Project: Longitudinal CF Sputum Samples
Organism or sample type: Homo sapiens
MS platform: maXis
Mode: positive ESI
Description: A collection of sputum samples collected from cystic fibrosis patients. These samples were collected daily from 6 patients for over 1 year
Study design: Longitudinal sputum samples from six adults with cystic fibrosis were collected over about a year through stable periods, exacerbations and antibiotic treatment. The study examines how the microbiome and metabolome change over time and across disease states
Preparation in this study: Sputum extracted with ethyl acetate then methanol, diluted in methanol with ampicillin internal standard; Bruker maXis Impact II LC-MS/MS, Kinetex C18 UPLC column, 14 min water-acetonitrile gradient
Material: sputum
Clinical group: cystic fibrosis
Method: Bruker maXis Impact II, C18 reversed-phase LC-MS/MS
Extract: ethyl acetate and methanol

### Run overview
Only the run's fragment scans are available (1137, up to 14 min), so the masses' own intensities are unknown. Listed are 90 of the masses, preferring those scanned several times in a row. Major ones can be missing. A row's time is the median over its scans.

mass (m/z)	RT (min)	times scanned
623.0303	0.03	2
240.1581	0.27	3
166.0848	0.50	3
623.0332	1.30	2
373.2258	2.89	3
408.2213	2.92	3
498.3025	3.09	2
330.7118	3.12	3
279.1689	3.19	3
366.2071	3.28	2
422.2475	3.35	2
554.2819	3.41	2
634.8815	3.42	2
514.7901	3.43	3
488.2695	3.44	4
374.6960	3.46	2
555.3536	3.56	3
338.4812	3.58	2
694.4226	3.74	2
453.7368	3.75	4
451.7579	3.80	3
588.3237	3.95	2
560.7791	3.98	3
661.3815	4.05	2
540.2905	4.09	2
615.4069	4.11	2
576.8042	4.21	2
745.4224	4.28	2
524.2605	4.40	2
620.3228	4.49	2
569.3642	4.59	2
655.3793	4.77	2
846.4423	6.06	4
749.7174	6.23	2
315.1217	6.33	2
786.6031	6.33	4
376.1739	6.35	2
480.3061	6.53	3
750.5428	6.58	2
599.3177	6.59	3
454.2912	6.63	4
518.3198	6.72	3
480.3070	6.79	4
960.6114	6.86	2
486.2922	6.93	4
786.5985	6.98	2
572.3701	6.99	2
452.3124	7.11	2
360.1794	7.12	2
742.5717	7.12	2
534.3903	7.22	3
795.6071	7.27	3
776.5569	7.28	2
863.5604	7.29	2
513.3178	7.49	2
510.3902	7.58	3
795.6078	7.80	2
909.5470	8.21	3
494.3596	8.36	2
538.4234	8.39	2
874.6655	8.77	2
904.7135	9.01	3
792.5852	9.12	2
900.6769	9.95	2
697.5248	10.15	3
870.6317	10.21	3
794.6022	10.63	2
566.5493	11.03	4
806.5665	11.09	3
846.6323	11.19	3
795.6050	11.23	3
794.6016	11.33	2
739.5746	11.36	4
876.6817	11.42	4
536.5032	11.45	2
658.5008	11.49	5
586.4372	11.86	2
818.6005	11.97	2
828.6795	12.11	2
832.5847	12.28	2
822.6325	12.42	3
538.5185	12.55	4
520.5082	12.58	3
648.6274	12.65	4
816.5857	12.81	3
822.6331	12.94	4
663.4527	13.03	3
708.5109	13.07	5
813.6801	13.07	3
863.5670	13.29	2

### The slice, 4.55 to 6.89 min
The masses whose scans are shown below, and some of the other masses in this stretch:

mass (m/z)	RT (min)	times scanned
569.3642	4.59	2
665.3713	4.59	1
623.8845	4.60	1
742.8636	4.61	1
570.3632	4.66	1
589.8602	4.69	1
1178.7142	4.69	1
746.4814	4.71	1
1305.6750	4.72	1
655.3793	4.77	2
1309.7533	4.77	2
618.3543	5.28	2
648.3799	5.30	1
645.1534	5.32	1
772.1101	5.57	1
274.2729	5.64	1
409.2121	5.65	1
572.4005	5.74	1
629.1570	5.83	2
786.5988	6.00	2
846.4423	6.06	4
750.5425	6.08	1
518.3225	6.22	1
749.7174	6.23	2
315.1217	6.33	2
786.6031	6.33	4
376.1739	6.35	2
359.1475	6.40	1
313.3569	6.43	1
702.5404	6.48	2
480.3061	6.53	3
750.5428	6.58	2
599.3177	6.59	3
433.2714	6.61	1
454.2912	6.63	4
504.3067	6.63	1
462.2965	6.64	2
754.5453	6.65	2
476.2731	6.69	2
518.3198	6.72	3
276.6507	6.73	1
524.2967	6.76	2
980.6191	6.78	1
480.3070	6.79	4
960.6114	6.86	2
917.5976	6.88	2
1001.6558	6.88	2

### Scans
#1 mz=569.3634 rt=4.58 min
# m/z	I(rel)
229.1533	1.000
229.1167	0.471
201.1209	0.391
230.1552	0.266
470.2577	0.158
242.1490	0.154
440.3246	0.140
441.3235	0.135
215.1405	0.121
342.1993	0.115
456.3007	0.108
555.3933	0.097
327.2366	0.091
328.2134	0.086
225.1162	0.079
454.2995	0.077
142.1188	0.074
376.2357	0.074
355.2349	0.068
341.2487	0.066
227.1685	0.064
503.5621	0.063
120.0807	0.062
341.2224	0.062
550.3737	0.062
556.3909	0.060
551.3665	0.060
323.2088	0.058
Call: Best ion formula, uncertain: C27H49N6O7+. This scan alone may not settle the call. (p = 0.80).
Annotated peaks:
470.2577 C21H36N5O7+
456.3007 C23H42N3O6+
454.2995 C22H40N5O5+
441.3235 C19H45N4O7+
440.3246 C25H40N6O+•
376.2357 C24H30N3O+
342.1993 C16H28N3O5+
341.2487 C12H33N6O5+
327.2366 C16H31N4O3+
229.1533 C11H21N2O3+
225.1162 C6H17N4O5+
215.1405 C15H19O+
201.1209 C9H17N2O3+
120.0807 C8H10N+

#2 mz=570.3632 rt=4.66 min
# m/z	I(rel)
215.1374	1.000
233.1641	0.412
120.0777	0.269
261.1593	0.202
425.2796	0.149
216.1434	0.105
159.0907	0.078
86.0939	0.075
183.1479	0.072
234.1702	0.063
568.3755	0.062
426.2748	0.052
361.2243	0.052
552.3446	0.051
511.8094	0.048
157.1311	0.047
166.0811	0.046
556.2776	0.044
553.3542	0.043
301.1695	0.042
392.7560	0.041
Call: Best ion formula, uncertain: C31H48N5O5+. (p = 0.53).
Annotated peaks:
425.2796 C29H35N3+•
361.2243 C24H29N2O+
233.1641 C14H21N2O+
215.1374 C10H19N2O3+
183.1479 C10H19N2O+
166.0811 C4H12N3O4+
159.0907 C10H11N2+

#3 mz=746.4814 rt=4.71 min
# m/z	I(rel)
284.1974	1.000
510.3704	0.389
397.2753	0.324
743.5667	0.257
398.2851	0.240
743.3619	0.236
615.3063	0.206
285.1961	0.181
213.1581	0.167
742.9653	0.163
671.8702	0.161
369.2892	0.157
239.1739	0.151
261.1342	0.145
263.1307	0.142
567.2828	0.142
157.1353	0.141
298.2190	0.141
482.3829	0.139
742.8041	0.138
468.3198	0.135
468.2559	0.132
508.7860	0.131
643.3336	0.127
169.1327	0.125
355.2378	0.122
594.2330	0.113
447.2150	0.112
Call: Best ion formula, uncertain: C38H64N7O8+. This scan alone may not settle the call. (p = 0.85).
Annotated peaks:
468.3198 C28H42N3O3+
447.2150 C17H31N6O8+
369.2892 C24H37N2O+
355.2378 C27H31+
298.2190 C9H28N7O4+
284.1974 C19H26NO+
261.1342 C15H19NO3+•
239.1739 C13H23N2O2+
213.1581 C11H21N2O2+
169.1327 C9H17N2O+

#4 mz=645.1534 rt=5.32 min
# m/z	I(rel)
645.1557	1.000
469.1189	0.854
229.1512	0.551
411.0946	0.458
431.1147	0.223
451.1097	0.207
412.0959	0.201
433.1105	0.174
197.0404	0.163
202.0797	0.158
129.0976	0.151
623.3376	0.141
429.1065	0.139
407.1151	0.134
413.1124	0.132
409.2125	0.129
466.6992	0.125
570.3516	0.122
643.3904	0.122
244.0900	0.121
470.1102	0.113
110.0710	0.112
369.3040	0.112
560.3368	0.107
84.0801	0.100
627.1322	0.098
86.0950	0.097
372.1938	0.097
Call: Precursor loses C6H8O6 to 469.1189. Fragments with one fitting formula: 86.0950 C5H12N+, 84.0801 C5H10N+.

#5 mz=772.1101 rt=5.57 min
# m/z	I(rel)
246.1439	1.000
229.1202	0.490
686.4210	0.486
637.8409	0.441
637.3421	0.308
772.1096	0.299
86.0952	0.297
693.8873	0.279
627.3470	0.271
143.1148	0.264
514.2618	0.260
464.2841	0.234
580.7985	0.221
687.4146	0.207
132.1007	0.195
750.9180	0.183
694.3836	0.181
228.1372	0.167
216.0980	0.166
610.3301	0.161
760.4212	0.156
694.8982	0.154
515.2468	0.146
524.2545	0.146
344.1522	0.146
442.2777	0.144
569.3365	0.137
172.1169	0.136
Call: Fragments with one fitting formula: 172.1169 C6H14N5O+, 86.0952 C5H12N+.

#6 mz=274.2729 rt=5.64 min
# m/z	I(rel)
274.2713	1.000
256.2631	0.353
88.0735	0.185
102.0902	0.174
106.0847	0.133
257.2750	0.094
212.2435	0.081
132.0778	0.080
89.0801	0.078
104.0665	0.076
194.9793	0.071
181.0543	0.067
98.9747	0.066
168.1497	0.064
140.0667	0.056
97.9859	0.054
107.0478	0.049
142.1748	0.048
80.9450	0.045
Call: Composition C16H36NO2+; not identified further.

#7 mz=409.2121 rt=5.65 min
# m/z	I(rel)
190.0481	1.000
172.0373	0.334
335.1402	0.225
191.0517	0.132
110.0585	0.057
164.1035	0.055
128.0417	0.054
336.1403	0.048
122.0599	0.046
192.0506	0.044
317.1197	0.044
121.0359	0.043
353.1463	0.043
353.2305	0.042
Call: Best ion formula, uncertain: C24H29N2O4+. This scan alone may not settle the call. (p = 0.71).
Annotated peaks:
353.1463 C20H21N2O4+
190.0481 C10H8NO3+
172.0373 C10H6NO2+
122.0599 C7H8NO+
110.0585 C6H8NO+

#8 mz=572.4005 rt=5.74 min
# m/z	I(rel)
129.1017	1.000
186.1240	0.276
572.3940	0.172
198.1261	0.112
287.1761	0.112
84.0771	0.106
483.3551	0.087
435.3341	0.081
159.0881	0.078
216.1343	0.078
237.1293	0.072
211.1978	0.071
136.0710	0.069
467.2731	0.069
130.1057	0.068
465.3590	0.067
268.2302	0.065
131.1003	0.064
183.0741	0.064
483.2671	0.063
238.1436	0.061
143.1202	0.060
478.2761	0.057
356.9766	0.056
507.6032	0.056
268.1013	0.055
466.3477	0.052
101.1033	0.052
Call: Best ion formula, uncertain: C28H54N5O7+. This scan alone may not settle the call. (p = 0.75).
Annotated peaks:
572.3940 C28H54N5O7+ precursor
465.3590 C22H49N4O6+
287.1761 C22H23+
268.1013 C10H14N5O4+
198.1261 C14H16N+
183.0741 C8H11N2O3+
136.0710 C3H10N3O3+
129.1017 C6H13N2O+

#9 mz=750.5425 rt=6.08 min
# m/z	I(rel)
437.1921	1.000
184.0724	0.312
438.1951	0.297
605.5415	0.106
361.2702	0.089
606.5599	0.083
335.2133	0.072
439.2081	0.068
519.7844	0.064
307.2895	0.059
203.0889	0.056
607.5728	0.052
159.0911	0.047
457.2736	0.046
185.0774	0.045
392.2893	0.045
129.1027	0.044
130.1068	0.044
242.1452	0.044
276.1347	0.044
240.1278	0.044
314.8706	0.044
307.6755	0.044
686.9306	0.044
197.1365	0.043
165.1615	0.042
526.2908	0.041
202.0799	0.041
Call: Best ion formula, uncertain: C43H77NO7P+. (p = 0.58). Class: Glycerophospholipids.
Annotated peaks:
605.5415 C39H73O4+
526.2908 C27H45NO7P+
437.1921 C22H32NO6P+•
361.2702 C23H37O3+
165.1615 C12H21+

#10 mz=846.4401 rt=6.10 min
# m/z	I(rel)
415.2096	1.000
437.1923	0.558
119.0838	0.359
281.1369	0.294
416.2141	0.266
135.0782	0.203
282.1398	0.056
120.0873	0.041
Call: Ion C48H64NO12+, likely [2M+NH4]+ of C24H30O6; structure open. This ion alone may not settle the call. (p = 0.71).
Annotated peaks:
437.1923 C26H29O6+
415.2096 C24H31O6+
281.1369 C15H21O5+
119.0838 C9H11+

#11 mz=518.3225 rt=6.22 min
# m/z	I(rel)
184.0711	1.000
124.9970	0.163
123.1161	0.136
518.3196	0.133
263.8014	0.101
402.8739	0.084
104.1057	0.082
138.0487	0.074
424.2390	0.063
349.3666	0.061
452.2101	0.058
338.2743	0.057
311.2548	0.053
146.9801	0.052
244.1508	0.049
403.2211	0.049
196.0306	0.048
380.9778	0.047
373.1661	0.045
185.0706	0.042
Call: Likely the lipid LPC 18:3 (C26H48NO7P, [M+H]+). (p = 0.79).
Annotated peaks:
518.3196 C26H49NO7P+ precursor
403.2211 C20H36O6P+
311.2548 C19H35O3+
244.1508 C12H22NO4+
123.1161 C9H15+
104.1057 C5H14NO+

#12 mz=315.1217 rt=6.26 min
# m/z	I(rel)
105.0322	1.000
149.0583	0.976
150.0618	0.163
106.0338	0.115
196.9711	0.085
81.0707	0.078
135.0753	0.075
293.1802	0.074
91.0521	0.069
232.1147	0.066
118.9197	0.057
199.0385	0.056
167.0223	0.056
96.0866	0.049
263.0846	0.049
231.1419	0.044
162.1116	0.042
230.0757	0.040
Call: [M+H]+ of C18H18O5, probably Diethylene glycol dibenzoate, O=C(OCCOCCOC(=O)c1ccccc1)c1ccccc1. (p = 0.71). Class: Benzene and substituted derivatives.
Chance of each structure for C18H18O5 [M+H]+:
Diethylene glycol dibenzoate, O=C(OCCOCCOC(=O)c1ccccc1)c1ccccc1 0.71
something else 0.29
Annotated peaks:
199.0385 C12H7O3+
149.0583 C9H9O2+
105.0322 C7H5O+ benzoyl

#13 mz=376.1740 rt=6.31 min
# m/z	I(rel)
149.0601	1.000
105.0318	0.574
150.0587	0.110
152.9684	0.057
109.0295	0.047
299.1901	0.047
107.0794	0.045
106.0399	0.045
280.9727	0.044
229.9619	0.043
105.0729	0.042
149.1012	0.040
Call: Composition C20H26NO6+; not identified further. This scan alone may not settle the call.

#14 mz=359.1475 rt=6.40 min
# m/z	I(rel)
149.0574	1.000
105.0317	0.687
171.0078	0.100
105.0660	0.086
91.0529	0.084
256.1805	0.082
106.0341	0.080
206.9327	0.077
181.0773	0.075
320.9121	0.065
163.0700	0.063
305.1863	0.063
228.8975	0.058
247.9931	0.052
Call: Best ion formula, uncertain: C20H23O6+. This ion alone may not settle the call. Some main peaks are unassigned, so the spectrum may be mixed.

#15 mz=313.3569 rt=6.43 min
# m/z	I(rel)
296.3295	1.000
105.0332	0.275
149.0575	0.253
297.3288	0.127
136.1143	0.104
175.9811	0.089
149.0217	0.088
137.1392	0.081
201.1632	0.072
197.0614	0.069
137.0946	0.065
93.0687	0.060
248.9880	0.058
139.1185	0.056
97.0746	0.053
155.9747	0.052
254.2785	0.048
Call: Best ion formula, uncertain: C20H45N2+. (p = 0.87). Class: Organonitrogen compounds.
Annotated peaks:
296.3295 C20H42N+

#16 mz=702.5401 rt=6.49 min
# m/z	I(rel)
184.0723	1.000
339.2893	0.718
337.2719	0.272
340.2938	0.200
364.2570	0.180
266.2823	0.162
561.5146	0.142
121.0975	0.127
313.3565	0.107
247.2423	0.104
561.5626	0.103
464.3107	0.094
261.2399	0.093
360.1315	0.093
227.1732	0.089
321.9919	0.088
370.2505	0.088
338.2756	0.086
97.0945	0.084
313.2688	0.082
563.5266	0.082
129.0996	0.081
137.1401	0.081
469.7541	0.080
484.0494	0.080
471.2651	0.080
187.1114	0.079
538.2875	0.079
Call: Best ion formula, uncertain: C39H77NO7P+. (p = 0.83). Class: Glycerophospholipids.
Annotated peaks:
464.3107 C23H47NO6P+
364.2570 C18H39NO4P+
339.2893 C24H37N+•
337.2719 C21H37O3+
266.2823 C18H36N+
261.2399 C15H33O3+

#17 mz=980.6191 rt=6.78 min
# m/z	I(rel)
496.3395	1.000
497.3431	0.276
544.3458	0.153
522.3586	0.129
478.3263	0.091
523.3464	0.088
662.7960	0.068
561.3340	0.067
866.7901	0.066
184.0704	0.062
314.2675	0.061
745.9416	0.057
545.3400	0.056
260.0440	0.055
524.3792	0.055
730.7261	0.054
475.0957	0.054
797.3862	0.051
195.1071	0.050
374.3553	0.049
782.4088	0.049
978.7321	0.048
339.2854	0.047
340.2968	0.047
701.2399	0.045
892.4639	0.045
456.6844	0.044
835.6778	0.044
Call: Best ion formula, uncertain: C53H91NO13P+. (p = 0.50).
Annotated peaks:
544.3458 C28H50NO9+
496.3395 C31H46NO4+
340.2968 C24H38N+
339.2854 C21H39O3+
314.2675 C18H36NO3+
260.0440 C13H11NO3P+

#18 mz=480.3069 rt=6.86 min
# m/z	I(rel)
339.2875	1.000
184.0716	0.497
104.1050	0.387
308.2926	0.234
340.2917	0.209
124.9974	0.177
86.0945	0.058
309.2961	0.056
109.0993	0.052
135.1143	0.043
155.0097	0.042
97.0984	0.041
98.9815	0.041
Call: Composition C23H47NO7P+; not identified further. (p = 1.00). Class: Glycerophospholipids.
Annotated peaks:
339.2875 C21H39O3+
308.2926 C20H38NO+
155.0097 C3H8O5P+
109.0993 C8H13+

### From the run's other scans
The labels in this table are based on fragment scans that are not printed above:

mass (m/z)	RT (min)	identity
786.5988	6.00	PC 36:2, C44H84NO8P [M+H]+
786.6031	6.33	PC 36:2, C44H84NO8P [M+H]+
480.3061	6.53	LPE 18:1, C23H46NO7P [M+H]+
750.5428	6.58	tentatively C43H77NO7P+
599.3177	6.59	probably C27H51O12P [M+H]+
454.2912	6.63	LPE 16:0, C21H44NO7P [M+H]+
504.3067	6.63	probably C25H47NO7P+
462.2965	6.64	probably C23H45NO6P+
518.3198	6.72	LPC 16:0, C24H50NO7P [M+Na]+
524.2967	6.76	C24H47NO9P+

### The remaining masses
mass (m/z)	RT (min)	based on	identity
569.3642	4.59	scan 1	tentatively C27H49N6O7+
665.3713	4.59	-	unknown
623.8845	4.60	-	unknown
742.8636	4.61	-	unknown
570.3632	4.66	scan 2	tentatively C31H48N5O5+
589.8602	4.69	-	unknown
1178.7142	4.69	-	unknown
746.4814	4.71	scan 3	tentatively C38H64N7O8+
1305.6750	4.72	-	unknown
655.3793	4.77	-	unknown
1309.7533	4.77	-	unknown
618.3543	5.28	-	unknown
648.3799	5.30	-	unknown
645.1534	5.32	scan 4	unknown
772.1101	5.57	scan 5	unknown
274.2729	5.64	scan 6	probably C16H36NO2+
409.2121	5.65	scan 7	tentatively C24H29N2O4+
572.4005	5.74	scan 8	tentatively C28H54N5O7+
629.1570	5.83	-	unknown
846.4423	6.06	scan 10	probably C24H30O6 [2M+NH4]+
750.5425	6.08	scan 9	tentatively C43H77NO7P+
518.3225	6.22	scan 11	likely LPC 18:3, C26H48NO7P [M+H]+
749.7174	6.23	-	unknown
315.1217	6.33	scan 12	likely Diethylene glycol dibenzoate, C18H18O5 [M+H]+, usually a lab contaminant
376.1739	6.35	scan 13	probably C20H26NO6+
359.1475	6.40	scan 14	tentatively C20H23O6+ (the spectrum may be mixed)
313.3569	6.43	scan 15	tentatively C20H45N2+
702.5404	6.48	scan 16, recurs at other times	tentatively C39H77NO7P+ (perhaps background, or a peak's tail)
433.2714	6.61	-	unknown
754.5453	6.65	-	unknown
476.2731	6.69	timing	probably [M+Na]+ of the molecule that gives 454.2912 (LPE 16:0)
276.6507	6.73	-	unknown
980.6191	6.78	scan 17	tentatively C53H91NO13P+
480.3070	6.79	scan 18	C23H47NO7P+
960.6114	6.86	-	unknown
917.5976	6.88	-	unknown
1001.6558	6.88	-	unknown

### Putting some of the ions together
- At 6.63 min, 2 masses probably come from one molecule, LPE 16:0 (C21H44NO7P): 454.2912 [M+H]+ and 476.2731 [M+Na]+.